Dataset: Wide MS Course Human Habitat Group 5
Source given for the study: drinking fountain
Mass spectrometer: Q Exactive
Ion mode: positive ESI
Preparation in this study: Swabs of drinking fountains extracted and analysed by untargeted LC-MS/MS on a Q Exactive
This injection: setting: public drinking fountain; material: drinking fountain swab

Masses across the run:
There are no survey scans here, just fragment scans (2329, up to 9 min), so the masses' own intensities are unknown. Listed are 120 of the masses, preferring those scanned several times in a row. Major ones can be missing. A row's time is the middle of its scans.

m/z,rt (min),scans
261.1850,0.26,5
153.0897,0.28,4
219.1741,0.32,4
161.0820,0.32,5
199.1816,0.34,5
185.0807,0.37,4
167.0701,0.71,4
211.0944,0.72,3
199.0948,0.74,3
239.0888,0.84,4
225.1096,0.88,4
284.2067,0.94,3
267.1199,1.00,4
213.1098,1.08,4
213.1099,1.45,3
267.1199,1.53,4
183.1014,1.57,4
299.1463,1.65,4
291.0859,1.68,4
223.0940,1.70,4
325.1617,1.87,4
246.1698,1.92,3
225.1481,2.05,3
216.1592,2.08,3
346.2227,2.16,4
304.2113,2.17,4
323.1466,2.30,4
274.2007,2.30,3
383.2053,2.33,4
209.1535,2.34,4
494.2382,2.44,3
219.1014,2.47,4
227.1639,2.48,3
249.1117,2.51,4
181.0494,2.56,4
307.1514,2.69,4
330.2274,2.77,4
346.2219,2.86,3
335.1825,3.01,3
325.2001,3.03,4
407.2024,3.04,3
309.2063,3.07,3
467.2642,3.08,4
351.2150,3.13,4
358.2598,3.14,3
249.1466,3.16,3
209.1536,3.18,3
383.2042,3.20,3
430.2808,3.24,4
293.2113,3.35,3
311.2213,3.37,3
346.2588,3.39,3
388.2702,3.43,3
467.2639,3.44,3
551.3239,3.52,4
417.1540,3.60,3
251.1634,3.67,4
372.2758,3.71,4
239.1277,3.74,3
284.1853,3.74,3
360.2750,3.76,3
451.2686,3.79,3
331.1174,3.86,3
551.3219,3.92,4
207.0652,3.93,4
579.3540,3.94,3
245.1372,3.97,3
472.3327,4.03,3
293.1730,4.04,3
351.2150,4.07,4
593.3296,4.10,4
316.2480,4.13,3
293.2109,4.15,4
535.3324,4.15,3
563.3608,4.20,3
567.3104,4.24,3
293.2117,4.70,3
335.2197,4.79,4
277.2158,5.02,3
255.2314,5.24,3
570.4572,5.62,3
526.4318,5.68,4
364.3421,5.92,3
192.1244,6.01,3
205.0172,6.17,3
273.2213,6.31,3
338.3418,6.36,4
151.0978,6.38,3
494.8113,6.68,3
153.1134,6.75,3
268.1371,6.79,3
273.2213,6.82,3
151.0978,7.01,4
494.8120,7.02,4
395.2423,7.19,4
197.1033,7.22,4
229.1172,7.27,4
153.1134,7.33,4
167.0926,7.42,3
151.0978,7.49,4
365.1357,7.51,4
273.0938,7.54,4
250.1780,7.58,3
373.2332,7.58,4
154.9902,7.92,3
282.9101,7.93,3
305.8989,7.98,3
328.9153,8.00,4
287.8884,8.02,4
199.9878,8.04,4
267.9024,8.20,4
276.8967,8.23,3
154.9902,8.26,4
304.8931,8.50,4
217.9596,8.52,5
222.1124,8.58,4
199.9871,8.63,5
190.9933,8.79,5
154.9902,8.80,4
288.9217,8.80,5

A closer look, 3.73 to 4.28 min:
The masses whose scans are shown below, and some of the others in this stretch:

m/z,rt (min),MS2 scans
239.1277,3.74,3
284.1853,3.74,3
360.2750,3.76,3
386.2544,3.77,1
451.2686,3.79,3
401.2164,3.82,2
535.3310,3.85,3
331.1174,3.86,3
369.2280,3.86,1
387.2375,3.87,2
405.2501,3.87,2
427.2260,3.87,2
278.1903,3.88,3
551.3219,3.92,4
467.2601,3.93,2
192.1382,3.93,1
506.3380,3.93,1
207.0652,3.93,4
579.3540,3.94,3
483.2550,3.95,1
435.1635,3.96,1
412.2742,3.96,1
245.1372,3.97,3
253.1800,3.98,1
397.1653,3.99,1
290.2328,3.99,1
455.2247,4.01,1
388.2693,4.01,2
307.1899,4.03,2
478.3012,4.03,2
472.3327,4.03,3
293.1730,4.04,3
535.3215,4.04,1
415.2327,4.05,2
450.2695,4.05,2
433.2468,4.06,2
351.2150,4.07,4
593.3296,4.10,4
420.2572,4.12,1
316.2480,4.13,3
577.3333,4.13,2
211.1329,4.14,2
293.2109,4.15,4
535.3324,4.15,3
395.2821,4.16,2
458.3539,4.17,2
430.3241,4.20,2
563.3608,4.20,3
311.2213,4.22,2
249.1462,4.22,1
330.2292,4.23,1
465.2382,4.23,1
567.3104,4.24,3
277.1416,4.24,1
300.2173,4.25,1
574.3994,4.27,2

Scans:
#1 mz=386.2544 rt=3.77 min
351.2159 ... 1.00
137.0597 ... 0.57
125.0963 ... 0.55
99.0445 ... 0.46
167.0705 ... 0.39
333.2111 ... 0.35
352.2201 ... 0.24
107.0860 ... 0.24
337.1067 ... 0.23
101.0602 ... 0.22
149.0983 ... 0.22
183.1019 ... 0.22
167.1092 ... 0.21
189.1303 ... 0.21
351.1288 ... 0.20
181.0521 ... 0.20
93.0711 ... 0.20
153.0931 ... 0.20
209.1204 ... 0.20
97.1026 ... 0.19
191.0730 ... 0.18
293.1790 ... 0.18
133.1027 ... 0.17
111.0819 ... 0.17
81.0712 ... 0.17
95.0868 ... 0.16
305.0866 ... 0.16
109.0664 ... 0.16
Candidate ion formulas, none certain: C20H36NO6+, score 0.21. Small ions: 107.0860 C8H11+, 101.0602 C5H9O2+, 99.0445 C5H7O2+.

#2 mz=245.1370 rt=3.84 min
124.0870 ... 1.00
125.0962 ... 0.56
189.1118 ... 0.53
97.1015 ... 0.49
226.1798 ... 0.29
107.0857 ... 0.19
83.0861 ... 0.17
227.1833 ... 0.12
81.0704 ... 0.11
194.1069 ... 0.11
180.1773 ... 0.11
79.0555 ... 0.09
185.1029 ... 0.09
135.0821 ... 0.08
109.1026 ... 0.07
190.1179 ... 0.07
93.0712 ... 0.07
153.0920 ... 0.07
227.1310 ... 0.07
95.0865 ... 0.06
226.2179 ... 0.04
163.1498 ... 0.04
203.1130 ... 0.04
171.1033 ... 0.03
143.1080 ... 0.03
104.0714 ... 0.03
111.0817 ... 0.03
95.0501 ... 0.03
Small ions: 124.0870 C6H10N3+, 107.0857 C8H11+, 97.1015 C7H13+, 83.0861 C6H11+, 81.0704 C6H9+.

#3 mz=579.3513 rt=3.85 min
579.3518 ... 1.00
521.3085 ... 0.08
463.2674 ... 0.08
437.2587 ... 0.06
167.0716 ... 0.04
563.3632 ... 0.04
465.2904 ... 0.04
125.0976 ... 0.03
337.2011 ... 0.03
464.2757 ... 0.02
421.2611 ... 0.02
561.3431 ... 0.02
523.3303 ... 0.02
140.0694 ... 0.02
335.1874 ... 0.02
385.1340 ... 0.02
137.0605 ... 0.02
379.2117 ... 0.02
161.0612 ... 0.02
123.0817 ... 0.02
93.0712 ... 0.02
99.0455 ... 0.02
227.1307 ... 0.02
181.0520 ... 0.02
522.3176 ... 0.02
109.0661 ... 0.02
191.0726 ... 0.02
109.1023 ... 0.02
Ion formula probably C32H51O9+. A better scan would help confirm this.

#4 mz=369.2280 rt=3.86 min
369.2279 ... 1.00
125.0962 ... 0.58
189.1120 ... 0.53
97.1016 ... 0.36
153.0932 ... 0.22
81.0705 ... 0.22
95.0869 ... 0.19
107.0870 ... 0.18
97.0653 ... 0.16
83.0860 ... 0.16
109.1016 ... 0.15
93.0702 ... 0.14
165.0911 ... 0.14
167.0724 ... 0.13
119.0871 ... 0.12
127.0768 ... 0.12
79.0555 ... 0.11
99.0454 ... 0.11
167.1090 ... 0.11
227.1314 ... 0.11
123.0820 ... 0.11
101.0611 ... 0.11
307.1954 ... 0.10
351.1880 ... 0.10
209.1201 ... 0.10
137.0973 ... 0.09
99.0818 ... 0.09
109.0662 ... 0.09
The ion is C20H33O6+.

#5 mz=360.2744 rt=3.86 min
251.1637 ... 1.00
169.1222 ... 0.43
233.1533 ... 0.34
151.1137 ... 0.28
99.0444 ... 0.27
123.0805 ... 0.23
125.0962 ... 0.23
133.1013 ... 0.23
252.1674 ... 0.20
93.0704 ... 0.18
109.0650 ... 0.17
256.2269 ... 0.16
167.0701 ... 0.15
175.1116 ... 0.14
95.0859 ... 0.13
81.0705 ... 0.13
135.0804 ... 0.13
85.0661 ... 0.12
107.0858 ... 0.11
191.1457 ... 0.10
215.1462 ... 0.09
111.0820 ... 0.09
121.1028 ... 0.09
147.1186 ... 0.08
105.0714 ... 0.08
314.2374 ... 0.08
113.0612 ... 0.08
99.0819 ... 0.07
Ion formula probably C19H38NO5+. The call may need more than this one scan. (p = 0.54).
Peak formulas, by exact mass:
  256.2269 = C15H30NO2+
  175.1116 = C12H15O+
  169.1222 = C10H17O2+
  167.0701 = C9H11O3+
  135.0804 = C9H11O+
  133.1013 = C10H13+
  109.0650 = C7H9O+
  107.0858 = C8H11+
  99.0444 = C5H7O2+
  95.0859 = C7H11+
  93.0704 = C7H9+
  81.0705 = C6H9+

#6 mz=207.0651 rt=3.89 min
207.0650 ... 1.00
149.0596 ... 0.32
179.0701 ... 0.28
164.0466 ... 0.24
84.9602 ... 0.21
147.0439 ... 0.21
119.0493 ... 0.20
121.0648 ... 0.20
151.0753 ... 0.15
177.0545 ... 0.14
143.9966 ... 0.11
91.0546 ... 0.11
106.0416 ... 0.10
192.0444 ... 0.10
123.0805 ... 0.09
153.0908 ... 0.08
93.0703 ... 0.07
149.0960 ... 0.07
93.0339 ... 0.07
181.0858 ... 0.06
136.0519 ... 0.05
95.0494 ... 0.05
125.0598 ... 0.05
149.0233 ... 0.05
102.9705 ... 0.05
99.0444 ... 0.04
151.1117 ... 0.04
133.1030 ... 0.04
Ion formula probably C11H11O4+. (p = 0.81).
Peak formulas, by exact mass:
  207.0650 = C11H11O4+ precursor
  179.0701 = C10H11O3+
  177.0545 = C10H9O3+
  164.0466 = C9H8O3+•
  151.0753 = C9H11O2+
  149.0596 = C9H9O2+
  149.0233 = C8H5O3+
  147.0439 = C9H7O2+
  136.0519 = C8H8O2+•
  125.0598 = C7H9O2+
  121.0648 = C8H9O+
  119.0493 = C8H7O+
  106.0416 = C7H6O+•
  99.0444 = C5H7O2+
  95.0494 = C6H7O+
  93.0703 = C7H9+
  93.0339 = C6H5O+
  91.0546 = C7H7+

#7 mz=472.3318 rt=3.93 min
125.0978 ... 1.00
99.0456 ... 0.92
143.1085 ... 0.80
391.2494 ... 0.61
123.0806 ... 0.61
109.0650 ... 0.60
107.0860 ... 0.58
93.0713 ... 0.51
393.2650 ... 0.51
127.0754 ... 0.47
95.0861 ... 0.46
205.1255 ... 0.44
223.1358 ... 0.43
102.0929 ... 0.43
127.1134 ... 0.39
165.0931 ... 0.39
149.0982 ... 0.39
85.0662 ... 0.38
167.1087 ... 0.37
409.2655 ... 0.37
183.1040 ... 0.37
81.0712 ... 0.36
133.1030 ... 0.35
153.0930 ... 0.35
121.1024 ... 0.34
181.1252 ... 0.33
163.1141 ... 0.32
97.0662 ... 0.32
Small ions: 127.0754 C7H11O2+, 109.0650 C7H9O+, 107.0860 C8H11+, 95.0861 C7H11+.

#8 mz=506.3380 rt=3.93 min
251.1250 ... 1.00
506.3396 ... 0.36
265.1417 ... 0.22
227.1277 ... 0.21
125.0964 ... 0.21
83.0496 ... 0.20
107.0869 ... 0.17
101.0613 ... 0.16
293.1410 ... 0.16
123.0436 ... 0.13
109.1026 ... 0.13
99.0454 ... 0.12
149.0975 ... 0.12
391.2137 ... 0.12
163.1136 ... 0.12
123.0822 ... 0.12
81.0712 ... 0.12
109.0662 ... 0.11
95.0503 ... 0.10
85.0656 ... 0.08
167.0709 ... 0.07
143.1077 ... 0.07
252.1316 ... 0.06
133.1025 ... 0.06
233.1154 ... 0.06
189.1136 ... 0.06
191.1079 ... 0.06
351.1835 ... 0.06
Small ions: 167.0709 C9H11O3+, 83.0496 C5H7O+.

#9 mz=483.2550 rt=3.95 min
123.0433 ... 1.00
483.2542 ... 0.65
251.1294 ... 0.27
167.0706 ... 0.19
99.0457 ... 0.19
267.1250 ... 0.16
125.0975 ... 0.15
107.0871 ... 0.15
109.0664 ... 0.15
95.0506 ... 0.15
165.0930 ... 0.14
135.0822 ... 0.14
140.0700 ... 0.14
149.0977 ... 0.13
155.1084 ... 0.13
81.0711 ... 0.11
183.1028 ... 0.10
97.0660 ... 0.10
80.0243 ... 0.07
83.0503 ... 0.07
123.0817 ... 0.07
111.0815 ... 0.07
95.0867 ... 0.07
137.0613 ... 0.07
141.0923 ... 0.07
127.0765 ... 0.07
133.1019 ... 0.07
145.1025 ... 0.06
Small ions: 133.1019 C10H13+, 80.0243 C3H2N3+.

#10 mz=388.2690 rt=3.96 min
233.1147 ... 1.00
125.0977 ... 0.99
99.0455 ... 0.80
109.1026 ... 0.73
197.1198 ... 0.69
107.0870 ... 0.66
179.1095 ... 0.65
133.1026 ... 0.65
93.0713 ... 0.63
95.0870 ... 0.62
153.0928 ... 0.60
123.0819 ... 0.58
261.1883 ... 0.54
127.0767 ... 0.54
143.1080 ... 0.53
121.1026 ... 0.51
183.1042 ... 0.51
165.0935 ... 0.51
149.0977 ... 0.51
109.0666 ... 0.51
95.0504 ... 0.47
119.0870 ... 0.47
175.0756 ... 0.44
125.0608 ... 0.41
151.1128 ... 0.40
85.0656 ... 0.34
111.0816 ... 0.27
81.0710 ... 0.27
Ion formula probably C20H38NO6+.

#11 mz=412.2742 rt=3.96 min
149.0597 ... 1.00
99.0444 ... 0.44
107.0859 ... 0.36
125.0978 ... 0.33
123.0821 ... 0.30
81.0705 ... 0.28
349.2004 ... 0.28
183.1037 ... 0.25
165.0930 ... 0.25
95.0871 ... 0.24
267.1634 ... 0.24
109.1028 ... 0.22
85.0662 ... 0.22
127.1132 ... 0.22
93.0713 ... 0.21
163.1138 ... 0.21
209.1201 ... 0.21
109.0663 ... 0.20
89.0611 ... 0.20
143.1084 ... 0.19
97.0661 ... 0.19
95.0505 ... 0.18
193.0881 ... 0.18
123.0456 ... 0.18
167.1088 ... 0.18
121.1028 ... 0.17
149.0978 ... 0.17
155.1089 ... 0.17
Small ions: 107.0859 C8H11+, 99.0444 C5H7O2+, 81.0705 C6H9+.

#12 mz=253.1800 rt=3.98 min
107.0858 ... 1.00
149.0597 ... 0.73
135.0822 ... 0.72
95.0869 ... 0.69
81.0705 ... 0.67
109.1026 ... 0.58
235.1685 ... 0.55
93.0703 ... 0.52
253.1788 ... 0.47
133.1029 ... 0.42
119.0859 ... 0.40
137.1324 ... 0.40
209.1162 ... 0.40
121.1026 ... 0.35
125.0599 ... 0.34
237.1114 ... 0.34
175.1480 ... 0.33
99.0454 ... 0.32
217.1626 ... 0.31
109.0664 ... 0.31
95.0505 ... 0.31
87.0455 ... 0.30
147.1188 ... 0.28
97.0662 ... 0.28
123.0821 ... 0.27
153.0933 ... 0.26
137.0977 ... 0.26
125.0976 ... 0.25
The ion is C15H25O3+. A better scan would help confirm this.

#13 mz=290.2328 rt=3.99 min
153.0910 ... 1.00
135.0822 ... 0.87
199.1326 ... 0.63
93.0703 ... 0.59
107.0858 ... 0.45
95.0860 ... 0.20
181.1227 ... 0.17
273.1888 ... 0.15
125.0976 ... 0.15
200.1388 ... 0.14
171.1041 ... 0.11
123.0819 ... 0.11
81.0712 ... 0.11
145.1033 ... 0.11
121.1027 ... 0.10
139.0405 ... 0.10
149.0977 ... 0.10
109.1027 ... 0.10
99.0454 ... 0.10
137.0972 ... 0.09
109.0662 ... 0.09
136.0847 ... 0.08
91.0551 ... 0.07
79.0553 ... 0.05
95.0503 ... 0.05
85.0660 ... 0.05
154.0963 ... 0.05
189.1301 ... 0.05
Not annotated.

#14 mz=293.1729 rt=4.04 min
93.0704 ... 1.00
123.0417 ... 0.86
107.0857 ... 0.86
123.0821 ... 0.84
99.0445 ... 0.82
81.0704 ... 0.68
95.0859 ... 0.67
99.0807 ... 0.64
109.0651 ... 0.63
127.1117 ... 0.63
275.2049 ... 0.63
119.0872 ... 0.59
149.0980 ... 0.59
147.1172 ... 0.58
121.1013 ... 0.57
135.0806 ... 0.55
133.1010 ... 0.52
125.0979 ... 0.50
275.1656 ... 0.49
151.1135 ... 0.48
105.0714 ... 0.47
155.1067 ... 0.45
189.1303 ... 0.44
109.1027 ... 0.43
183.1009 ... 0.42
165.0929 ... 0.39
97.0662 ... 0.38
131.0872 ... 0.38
Small ions: 155.1067 C9H15O2+, 133.1010 C10H13+, 127.1117 C8H15O+, 121.1013 C9H13+, 109.0651 C7H9O+, 107.0857 C8H11+, 99.0807 C6H11O+, 99.0445 C5H7O2+, 95.0859 C7H11+, 93.0704 C7H9+, 81.0704 C6H9+.

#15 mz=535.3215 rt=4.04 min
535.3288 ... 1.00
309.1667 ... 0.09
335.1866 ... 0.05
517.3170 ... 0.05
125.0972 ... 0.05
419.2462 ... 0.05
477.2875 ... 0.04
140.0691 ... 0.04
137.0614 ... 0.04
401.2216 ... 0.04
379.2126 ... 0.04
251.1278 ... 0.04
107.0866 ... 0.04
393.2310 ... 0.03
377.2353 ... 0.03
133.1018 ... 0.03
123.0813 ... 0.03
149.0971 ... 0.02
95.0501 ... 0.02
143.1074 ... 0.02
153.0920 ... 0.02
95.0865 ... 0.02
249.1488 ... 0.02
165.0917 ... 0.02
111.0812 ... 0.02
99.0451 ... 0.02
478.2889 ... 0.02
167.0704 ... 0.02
Small ions: 165.0917 C10H13O2+, 143.1074 C8H15O2+, 133.1018 C10H13+, 111.0812 C7H11O+.

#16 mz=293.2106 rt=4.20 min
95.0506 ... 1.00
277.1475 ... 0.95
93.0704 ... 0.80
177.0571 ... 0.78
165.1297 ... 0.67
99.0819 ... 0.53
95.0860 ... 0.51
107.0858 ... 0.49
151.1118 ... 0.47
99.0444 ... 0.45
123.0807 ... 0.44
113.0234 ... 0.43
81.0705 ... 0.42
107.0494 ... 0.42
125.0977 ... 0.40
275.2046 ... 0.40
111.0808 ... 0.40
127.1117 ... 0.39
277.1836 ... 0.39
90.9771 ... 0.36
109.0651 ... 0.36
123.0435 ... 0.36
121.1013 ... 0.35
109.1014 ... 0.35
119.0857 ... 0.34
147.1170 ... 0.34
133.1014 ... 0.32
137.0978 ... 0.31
Small ions: 151.1118 C10H15O+, 147.1170 C11H15+, 133.1014 C10H13+, 127.1117 C8H15O+, 121.1013 C9H13+, 119.0857 C9H11+, 113.0234 C5H5O3+, 111.0808 C7H11O+, 109.1014 C8H13+, 109.0651 C7H9O+, 107.0858 C8H11+, 107.0494 C7H7O+, 99.0444 C5H7O2+, 95.0860 C7H11+, 93.0704 C7H9+, 81.0705 C6H9+.

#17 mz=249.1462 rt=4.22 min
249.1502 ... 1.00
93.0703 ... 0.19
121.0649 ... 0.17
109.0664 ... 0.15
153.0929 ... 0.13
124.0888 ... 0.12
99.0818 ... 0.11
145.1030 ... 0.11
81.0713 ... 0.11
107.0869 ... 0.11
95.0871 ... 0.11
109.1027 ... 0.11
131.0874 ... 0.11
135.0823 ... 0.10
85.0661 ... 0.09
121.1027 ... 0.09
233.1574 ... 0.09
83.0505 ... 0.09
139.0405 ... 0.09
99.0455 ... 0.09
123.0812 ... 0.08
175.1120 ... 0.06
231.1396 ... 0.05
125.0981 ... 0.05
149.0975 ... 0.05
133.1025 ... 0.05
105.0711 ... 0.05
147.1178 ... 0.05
Small ions: 93.0703 C7H9+.

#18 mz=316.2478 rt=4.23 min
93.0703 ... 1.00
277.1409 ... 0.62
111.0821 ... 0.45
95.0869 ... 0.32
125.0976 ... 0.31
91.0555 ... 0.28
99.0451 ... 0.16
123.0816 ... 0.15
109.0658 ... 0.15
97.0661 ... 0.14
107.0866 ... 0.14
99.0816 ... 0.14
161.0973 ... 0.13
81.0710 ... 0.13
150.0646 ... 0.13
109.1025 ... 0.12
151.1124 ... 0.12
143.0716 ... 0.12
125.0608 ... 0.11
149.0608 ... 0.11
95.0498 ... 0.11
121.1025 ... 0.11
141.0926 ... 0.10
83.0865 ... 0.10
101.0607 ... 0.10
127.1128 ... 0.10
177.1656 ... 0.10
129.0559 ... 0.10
Ion formula probably C17H34NO4+.

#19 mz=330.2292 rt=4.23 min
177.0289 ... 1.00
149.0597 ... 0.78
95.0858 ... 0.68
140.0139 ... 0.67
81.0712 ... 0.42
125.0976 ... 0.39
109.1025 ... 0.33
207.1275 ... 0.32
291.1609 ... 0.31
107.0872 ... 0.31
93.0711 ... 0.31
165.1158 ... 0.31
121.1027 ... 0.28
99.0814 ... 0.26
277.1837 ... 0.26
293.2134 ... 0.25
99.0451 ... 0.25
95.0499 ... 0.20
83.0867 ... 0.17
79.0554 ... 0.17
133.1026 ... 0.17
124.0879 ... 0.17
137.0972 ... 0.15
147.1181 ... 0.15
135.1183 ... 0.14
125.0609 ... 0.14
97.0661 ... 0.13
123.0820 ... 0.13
Small ions: 95.0858 C7H11+, 95.0499 C6H7O+.

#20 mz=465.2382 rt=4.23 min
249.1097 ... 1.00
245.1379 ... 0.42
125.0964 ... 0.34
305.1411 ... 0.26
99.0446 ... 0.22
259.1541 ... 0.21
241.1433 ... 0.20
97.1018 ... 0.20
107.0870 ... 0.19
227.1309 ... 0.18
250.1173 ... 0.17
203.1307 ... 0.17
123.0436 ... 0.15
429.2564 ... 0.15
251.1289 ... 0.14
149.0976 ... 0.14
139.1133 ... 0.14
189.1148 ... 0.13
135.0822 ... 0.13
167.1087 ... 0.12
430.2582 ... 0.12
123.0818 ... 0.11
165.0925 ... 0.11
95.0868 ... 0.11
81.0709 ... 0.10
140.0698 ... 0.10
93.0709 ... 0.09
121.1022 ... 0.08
Small ions: 99.0446 C5H7O2+, 97.1018 C7H13+.

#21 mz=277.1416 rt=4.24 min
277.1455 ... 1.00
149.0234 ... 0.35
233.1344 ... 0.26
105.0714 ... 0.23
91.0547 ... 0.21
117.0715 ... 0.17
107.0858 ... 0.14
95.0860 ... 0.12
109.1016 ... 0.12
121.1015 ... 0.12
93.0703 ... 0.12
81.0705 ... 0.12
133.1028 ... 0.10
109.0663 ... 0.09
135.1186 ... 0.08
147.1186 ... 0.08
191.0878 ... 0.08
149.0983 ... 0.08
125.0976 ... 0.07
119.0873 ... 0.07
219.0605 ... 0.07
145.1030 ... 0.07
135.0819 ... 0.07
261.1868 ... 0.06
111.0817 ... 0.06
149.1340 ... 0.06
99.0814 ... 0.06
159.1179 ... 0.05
Small ions: 121.1015 C9H13+, 109.1016 C8H13+, 107.0858 C8H11+, 95.0860 C7H11+, 93.0703 C7H9+, 91.0547 C7H7+, 81.0705 C6H9+. Often a marker: 91.0547 (benzyl or tropylium); isomers are possible.

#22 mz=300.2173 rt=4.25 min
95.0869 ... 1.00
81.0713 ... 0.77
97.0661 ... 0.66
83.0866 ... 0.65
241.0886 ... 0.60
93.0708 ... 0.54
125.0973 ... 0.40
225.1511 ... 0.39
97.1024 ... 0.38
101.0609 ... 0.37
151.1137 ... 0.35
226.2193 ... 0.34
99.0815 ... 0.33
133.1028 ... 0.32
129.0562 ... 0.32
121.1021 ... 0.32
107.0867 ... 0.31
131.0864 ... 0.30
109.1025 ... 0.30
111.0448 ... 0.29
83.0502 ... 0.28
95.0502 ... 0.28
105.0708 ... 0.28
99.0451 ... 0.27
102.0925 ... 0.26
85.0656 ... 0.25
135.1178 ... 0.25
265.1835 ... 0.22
The ion is C16H30NO4+.

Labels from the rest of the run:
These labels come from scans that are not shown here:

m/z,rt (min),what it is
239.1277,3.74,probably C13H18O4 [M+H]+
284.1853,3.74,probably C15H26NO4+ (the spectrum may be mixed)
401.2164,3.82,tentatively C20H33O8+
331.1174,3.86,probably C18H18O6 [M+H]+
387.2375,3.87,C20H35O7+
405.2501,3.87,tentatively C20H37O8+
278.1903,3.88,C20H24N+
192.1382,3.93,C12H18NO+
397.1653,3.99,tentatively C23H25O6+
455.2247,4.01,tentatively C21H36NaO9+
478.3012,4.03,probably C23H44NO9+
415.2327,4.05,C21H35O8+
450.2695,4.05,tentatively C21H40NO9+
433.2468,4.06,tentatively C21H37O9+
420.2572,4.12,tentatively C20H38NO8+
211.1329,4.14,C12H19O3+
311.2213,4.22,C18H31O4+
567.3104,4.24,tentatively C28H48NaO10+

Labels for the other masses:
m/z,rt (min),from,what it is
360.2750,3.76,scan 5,tentatively C19H38NO5+
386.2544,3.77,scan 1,unlabelled
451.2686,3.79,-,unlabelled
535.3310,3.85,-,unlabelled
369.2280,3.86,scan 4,probably C20H33O6+
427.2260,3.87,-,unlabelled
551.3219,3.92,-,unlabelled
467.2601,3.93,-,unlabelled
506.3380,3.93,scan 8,unlabelled
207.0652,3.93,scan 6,tentatively C11H11O4+
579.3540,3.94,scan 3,tentatively C32H51O9+
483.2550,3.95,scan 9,unlabelled
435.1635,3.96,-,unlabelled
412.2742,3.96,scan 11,unlabelled
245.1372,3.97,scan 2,unlabelled
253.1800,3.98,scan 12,probably C15H25O3+
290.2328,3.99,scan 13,unlabelled
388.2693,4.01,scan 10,tentatively C20H38NO6+
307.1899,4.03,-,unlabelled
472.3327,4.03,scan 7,unlabelled
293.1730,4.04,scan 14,unlabelled
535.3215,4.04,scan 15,unlabelled
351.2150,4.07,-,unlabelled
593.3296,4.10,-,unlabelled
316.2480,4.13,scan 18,tentatively C17H34NO4+
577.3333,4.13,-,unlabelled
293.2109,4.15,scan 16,unlabelled
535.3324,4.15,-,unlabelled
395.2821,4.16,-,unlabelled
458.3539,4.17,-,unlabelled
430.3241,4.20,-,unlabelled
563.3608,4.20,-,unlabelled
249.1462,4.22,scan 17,unlabelled
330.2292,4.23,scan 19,unlabelled
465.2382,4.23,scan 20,unlabelled
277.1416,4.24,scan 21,unlabelled
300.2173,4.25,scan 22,probably C16H30NO4+
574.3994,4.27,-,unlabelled